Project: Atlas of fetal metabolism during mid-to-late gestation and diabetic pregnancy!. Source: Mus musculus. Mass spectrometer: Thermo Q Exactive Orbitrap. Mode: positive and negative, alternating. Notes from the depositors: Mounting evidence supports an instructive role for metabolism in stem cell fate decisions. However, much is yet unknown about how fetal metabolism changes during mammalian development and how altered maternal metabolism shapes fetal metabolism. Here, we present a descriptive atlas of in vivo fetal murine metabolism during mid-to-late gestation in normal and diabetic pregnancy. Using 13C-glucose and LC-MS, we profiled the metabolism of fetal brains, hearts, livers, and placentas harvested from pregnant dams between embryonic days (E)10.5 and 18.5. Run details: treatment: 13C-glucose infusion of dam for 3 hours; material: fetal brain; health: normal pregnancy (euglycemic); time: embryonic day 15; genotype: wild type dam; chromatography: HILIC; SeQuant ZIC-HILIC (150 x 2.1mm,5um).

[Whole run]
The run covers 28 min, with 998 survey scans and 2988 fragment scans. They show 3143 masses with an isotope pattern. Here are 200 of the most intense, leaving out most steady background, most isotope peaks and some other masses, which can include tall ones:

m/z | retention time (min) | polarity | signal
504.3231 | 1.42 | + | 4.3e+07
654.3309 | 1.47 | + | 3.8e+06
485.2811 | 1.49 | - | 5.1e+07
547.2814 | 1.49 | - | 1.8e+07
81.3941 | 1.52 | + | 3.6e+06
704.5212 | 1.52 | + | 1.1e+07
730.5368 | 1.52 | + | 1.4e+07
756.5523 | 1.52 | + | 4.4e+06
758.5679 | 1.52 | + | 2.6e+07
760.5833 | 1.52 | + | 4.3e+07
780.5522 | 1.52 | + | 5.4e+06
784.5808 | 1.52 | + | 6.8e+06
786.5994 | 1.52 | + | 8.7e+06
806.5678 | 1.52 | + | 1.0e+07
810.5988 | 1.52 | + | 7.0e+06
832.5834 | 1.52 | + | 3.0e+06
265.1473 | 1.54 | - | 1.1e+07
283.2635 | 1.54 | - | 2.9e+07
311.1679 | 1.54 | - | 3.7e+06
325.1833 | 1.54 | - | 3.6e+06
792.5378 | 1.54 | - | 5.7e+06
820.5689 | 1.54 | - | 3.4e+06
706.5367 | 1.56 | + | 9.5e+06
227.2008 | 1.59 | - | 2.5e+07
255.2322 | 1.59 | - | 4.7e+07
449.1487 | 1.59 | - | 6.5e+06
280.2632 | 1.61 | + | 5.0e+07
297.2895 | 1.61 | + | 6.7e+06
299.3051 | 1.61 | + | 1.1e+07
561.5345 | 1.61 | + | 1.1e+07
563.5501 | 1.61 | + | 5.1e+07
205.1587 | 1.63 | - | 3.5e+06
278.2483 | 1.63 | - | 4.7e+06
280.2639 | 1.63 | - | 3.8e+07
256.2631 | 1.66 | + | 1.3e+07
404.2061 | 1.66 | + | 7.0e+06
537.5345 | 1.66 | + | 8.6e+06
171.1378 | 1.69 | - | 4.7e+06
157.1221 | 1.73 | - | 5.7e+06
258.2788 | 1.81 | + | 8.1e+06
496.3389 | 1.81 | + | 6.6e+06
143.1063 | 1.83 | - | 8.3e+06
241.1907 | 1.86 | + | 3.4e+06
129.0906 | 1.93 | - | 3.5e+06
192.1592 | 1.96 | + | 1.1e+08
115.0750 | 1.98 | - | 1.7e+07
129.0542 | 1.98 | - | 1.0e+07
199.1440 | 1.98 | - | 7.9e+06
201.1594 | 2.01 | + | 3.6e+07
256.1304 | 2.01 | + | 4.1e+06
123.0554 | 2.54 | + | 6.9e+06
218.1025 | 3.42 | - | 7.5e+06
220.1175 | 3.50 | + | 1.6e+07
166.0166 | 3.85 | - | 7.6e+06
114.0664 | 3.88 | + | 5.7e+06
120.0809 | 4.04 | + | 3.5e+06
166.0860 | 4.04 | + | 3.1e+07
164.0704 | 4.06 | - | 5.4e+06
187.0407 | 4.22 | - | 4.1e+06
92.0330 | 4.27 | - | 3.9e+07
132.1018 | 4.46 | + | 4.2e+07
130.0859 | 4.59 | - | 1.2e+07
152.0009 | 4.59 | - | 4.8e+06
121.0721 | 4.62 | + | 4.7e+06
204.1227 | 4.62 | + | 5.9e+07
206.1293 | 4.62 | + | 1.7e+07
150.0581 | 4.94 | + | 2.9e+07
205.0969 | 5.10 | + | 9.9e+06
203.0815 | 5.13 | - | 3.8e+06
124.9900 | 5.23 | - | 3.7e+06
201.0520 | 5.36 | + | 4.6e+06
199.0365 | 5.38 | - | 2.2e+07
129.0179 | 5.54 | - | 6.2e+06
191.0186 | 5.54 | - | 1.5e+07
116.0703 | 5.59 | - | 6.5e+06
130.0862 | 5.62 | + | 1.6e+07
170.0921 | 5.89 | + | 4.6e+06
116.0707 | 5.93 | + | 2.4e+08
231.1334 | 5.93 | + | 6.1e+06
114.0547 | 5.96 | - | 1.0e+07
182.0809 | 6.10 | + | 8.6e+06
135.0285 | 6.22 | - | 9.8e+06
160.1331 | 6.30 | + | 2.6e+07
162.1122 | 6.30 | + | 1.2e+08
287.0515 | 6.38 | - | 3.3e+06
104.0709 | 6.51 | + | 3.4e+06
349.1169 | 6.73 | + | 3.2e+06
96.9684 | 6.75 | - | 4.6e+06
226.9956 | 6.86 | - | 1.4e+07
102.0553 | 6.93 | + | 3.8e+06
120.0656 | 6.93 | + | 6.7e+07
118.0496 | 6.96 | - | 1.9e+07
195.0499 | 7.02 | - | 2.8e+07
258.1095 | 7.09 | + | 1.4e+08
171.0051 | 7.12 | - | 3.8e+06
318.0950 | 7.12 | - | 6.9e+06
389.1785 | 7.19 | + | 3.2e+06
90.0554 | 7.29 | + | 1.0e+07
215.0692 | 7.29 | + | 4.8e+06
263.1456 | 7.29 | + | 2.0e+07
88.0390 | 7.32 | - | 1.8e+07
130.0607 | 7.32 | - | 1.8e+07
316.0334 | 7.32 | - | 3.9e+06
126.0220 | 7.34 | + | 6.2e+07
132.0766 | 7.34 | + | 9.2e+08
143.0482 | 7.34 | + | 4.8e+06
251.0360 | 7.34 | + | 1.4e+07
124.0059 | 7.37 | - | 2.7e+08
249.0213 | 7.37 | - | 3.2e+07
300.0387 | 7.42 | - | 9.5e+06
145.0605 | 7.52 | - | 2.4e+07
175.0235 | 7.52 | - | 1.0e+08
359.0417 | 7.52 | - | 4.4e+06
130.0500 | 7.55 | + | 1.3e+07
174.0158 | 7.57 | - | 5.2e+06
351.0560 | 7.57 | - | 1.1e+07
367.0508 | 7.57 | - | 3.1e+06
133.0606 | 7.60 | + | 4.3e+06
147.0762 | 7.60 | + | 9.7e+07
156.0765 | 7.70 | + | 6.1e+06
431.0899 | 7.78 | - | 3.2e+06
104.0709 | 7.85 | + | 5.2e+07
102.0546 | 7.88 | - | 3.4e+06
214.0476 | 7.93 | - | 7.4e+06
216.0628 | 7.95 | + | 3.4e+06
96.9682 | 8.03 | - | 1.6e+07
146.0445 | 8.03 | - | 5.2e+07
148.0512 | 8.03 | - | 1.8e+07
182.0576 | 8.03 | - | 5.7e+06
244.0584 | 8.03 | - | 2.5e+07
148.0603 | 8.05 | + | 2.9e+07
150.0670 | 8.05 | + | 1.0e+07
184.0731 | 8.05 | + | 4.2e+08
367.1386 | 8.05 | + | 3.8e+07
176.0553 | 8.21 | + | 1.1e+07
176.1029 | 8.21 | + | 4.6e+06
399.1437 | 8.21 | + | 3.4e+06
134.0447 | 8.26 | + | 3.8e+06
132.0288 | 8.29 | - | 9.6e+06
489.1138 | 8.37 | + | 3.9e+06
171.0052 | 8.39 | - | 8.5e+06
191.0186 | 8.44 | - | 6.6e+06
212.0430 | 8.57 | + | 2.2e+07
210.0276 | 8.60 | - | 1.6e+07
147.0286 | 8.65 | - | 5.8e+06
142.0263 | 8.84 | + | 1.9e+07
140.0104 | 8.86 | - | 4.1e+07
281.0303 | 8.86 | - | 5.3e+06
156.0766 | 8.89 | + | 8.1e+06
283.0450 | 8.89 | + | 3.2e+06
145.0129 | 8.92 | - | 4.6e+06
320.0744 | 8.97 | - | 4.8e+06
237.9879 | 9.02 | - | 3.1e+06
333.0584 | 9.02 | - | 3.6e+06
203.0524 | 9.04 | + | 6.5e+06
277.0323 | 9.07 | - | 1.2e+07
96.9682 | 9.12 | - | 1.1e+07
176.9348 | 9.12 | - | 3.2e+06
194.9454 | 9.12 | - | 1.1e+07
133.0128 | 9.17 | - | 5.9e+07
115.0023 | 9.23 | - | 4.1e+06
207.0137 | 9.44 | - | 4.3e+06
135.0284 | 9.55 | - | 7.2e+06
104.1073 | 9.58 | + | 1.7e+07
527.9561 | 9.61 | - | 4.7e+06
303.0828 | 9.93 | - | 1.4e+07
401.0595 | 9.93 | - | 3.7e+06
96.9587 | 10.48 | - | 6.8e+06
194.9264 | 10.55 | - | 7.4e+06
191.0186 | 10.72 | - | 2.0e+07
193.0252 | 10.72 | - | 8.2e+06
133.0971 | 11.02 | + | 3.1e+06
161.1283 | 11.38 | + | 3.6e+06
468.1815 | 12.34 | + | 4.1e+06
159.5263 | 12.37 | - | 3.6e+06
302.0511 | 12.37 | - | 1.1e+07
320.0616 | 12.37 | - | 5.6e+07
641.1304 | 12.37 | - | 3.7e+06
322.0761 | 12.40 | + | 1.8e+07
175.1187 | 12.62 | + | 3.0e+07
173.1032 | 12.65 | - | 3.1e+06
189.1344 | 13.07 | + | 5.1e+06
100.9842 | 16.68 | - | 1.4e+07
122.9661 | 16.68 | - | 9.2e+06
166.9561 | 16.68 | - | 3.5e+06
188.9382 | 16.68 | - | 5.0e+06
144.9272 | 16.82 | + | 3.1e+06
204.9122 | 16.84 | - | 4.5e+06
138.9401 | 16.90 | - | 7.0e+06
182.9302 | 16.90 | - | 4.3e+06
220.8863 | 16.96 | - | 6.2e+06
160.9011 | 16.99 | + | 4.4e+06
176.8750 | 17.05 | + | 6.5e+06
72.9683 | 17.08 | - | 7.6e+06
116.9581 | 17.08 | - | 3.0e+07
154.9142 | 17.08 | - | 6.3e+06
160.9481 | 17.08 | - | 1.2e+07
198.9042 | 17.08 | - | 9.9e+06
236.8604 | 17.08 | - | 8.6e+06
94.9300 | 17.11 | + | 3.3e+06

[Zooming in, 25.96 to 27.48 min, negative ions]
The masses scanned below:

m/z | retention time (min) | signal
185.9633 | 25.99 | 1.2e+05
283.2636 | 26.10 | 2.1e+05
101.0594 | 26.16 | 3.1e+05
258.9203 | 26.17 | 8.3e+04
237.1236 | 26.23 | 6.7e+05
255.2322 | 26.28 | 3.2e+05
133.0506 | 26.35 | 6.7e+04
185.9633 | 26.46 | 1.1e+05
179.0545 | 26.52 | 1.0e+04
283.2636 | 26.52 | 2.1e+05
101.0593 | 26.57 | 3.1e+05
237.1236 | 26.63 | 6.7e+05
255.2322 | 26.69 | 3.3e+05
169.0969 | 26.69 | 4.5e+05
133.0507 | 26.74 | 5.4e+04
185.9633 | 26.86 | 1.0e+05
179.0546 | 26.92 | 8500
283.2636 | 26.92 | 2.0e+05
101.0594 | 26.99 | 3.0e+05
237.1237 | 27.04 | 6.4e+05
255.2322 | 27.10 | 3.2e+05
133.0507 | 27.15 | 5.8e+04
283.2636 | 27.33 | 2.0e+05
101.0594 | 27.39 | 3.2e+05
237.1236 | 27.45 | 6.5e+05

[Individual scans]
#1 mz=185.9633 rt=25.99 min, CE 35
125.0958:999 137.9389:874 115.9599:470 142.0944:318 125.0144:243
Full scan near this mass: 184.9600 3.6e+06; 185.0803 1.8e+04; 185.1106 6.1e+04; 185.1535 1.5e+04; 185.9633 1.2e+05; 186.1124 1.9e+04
Likely inorganic or metal-containing ion. This scan alone may not settle the call.

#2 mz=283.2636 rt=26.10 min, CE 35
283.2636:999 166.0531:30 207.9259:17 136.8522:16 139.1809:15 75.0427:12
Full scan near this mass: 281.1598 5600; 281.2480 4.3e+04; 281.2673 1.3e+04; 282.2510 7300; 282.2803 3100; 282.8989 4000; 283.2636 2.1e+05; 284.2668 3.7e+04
Best ion formula, uncertain: C18H35O2-.

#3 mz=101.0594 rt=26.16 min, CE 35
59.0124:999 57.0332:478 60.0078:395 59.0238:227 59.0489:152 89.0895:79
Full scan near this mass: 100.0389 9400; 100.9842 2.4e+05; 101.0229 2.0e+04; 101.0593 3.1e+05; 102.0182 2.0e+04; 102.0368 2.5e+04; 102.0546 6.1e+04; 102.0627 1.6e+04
Precursor loses C2H2O to 59.0489, C3H6 to 59.0124.

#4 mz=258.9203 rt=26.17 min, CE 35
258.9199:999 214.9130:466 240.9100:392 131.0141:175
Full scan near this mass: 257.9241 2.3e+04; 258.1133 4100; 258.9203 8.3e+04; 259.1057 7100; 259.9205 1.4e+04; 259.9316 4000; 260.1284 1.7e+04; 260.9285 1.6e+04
Likely inorganic or metal-containing ion. This scan alone may not settle the call.

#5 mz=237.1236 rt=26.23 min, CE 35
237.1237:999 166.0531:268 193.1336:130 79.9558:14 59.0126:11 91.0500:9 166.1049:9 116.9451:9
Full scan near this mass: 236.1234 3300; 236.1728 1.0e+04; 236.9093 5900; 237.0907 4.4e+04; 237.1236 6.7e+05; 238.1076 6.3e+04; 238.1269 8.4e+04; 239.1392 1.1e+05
Best ion formula, uncertain: C12H17N2O3-. This scan alone may not settle the call.

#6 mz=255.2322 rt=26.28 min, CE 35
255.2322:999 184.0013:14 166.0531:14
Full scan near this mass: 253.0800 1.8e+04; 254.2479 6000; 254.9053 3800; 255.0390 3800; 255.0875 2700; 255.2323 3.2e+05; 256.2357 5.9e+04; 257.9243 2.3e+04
Best ion formula, uncertain: C16H31O2-. This scan alone may not settle the call.

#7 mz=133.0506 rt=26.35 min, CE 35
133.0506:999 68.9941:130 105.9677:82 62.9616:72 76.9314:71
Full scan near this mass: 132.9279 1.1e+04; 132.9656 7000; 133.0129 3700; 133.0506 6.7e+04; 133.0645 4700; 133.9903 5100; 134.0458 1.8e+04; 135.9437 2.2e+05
Best ion formula, uncertain: C5H9O4-.

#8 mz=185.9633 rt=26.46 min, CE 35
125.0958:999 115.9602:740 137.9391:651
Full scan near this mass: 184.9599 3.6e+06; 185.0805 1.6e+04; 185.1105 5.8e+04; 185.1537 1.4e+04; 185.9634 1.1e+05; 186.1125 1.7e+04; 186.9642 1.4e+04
Likely inorganic or metal-containing ion. This scan alone may not settle the call.

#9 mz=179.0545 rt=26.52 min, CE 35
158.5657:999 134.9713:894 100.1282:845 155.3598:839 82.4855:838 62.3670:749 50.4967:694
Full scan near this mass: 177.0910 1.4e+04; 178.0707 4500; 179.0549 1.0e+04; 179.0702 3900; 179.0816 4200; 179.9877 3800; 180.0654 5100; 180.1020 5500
Best ion formula, uncertain: C6H11O6-. This ion alone may not settle the call. Some main peaks are unassigned, so the spectrum may be mixed.

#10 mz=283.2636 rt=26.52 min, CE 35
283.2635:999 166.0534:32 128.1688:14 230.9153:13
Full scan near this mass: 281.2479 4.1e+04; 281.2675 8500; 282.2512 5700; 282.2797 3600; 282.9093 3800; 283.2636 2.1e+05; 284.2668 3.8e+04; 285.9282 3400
Composition C18H35O2-; not identified further.

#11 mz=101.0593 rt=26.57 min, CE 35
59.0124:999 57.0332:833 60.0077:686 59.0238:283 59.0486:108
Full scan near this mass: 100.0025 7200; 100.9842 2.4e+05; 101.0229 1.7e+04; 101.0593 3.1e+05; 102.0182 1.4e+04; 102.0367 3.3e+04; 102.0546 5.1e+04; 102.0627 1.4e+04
Precursor loses C2H2O to 59.0486, C3H6 to 59.0124.

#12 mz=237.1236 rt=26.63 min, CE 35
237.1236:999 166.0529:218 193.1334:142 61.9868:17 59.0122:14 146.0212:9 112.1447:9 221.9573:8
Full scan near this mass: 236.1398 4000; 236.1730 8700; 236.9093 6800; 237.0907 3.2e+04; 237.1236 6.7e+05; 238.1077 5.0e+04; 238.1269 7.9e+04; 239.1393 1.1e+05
Best ion formula, uncertain: C12H17N2O3-. This scan alone may not settle the call.

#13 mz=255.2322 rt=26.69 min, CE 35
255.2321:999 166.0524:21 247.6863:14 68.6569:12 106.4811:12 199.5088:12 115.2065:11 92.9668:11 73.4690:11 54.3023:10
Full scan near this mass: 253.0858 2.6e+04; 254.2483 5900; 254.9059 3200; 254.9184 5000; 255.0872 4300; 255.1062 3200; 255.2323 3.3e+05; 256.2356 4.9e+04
Composition C16H31O2-; not identified further. This scan alone may not settle the call.

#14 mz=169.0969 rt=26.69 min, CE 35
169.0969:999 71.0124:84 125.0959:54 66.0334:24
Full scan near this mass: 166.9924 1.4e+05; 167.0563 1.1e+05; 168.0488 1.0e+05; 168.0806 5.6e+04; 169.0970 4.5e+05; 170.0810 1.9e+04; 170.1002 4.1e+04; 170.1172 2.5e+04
Best ion formula, uncertain: C8H13N2O2-. This spectrum alone may not be enough to confirm it.

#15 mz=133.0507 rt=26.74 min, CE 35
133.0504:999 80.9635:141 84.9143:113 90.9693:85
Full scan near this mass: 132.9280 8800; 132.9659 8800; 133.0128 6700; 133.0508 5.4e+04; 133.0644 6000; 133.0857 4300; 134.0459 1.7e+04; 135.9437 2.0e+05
Best ion formula, uncertain: C5H9O4-.

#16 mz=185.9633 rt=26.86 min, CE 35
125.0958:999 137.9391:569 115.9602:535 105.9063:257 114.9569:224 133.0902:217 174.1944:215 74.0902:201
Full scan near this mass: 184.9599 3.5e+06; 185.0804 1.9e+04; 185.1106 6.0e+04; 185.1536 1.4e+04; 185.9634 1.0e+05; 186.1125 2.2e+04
Likely inorganic or metal-containing ion.

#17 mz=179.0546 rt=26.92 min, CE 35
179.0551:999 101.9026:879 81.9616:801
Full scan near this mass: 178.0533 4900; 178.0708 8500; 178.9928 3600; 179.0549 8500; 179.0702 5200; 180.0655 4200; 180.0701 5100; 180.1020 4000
Best ion formula, uncertain: C6H11O6-. This ion alone may not settle the call. The spectrum may be mixed.

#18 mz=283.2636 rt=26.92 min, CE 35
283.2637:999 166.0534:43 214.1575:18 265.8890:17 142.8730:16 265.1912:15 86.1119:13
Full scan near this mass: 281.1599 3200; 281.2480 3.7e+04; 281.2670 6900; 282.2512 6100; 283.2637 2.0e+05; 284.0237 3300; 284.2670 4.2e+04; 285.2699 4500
Best ion formula, uncertain: C18H35O2-.

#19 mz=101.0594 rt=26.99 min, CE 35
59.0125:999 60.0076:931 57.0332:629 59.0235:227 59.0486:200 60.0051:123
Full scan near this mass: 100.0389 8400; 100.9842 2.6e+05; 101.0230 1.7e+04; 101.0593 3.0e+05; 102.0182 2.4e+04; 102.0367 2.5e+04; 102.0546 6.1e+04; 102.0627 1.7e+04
Precursor loses C3H6 to 59.0125. The spectrum may be mixed.

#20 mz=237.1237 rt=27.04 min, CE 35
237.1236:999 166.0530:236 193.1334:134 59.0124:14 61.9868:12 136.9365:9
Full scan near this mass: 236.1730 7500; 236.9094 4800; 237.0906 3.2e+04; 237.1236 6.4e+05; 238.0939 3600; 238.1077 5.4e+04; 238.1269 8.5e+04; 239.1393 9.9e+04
Best ion formula, uncertain: C12H17N2O3-. This scan alone may not settle the call.

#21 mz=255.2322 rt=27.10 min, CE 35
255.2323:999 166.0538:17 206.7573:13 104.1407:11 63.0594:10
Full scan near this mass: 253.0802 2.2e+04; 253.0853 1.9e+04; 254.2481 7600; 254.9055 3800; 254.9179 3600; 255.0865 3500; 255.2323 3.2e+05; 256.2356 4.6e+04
Composition C16H31O2-; not identified further.

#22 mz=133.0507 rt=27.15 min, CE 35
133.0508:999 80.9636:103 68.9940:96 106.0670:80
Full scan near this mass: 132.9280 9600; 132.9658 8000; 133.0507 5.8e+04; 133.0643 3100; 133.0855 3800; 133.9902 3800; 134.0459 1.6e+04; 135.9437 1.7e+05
Best ion formula, uncertain: C5H9O4-.

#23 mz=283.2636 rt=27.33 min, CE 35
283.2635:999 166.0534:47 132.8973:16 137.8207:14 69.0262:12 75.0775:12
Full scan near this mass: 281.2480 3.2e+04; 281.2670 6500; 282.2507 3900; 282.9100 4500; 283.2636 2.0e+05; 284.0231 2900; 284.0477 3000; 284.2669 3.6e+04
Composition C18H35O2-; not identified further.

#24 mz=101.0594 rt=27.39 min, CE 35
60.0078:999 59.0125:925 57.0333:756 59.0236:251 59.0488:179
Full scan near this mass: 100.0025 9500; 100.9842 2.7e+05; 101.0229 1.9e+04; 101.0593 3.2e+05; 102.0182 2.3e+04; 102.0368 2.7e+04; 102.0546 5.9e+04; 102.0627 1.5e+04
Precursor loses C2H2O to 59.0488, C3H6 to 59.0125.

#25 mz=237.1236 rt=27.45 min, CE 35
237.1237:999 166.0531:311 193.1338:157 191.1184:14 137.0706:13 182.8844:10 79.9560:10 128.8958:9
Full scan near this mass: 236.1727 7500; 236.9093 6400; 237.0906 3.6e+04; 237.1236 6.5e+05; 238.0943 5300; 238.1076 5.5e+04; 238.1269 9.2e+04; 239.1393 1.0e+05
Best ion formula, uncertain: C12H17N2O3-. This scan alone may not settle the call.

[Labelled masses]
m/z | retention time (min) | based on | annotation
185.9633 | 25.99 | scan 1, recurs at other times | probably an inorganic or metal-containing ion (perhaps background, or a peak's tail)
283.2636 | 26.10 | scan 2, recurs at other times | tentatively C18H35O2- (perhaps background, or a peak's tail)
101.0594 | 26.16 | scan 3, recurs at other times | not assigned (perhaps background, or a peak's tail)
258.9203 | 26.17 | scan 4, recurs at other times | probably an inorganic or metal-containing ion (perhaps background, or a peak's tail)
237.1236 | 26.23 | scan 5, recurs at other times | tentatively C12H17N2O3- (perhaps background, or a peak's tail)
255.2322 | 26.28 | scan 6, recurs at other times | tentatively C16H31O2- (perhaps background, or a peak's tail)
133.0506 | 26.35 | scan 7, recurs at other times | tentatively C5H9O4- (perhaps background, or a peak's tail)
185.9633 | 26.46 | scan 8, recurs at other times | probably an inorganic or metal-containing ion (perhaps background, or a peak's tail)
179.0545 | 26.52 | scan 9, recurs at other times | tentatively C6H11O6- (the spectrum may be mixed) (perhaps background, or a peak's tail)
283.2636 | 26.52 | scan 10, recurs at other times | probably C18H35O2- (perhaps background, or a peak's tail)
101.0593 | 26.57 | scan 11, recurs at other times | not assigned (perhaps background, or a peak's tail)
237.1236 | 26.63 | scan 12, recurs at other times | tentatively C12H17N2O3- (perhaps background, or a peak's tail)
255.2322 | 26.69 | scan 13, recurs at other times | probably C16H31O2- (perhaps background, or a peak's tail)
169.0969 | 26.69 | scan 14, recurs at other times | tentatively C8H13N2O2- (perhaps background, or a peak's tail)
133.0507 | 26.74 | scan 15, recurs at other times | tentatively C5H9O4- (perhaps background, or a peak's tail)
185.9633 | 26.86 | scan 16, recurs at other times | probably an inorganic or metal-containing ion (perhaps background, or a peak's tail)
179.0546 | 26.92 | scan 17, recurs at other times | tentatively C6H11O6- (the spectrum may be mixed) (perhaps background, or a peak's tail)
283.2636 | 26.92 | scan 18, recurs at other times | tentatively C18H35O2- (perhaps background, or a peak's tail)
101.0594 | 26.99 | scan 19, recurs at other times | not assigned (perhaps background, or a peak's tail)
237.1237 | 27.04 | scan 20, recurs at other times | tentatively C12H17N2O3- (perhaps background, or a peak's tail)
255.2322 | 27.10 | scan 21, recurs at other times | probably C16H31O2- (perhaps background, or a peak's tail)
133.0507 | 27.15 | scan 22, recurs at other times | tentatively C5H9O4- (perhaps background, or a peak's tail)
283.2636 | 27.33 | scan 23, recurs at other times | probably C18H35O2- (perhaps background, or a peak's tail)
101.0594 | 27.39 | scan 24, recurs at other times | not assigned (perhaps background, or a peak's tail)
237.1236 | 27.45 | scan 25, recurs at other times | tentatively C12H17N2O3- (perhaps background, or a peak's tail)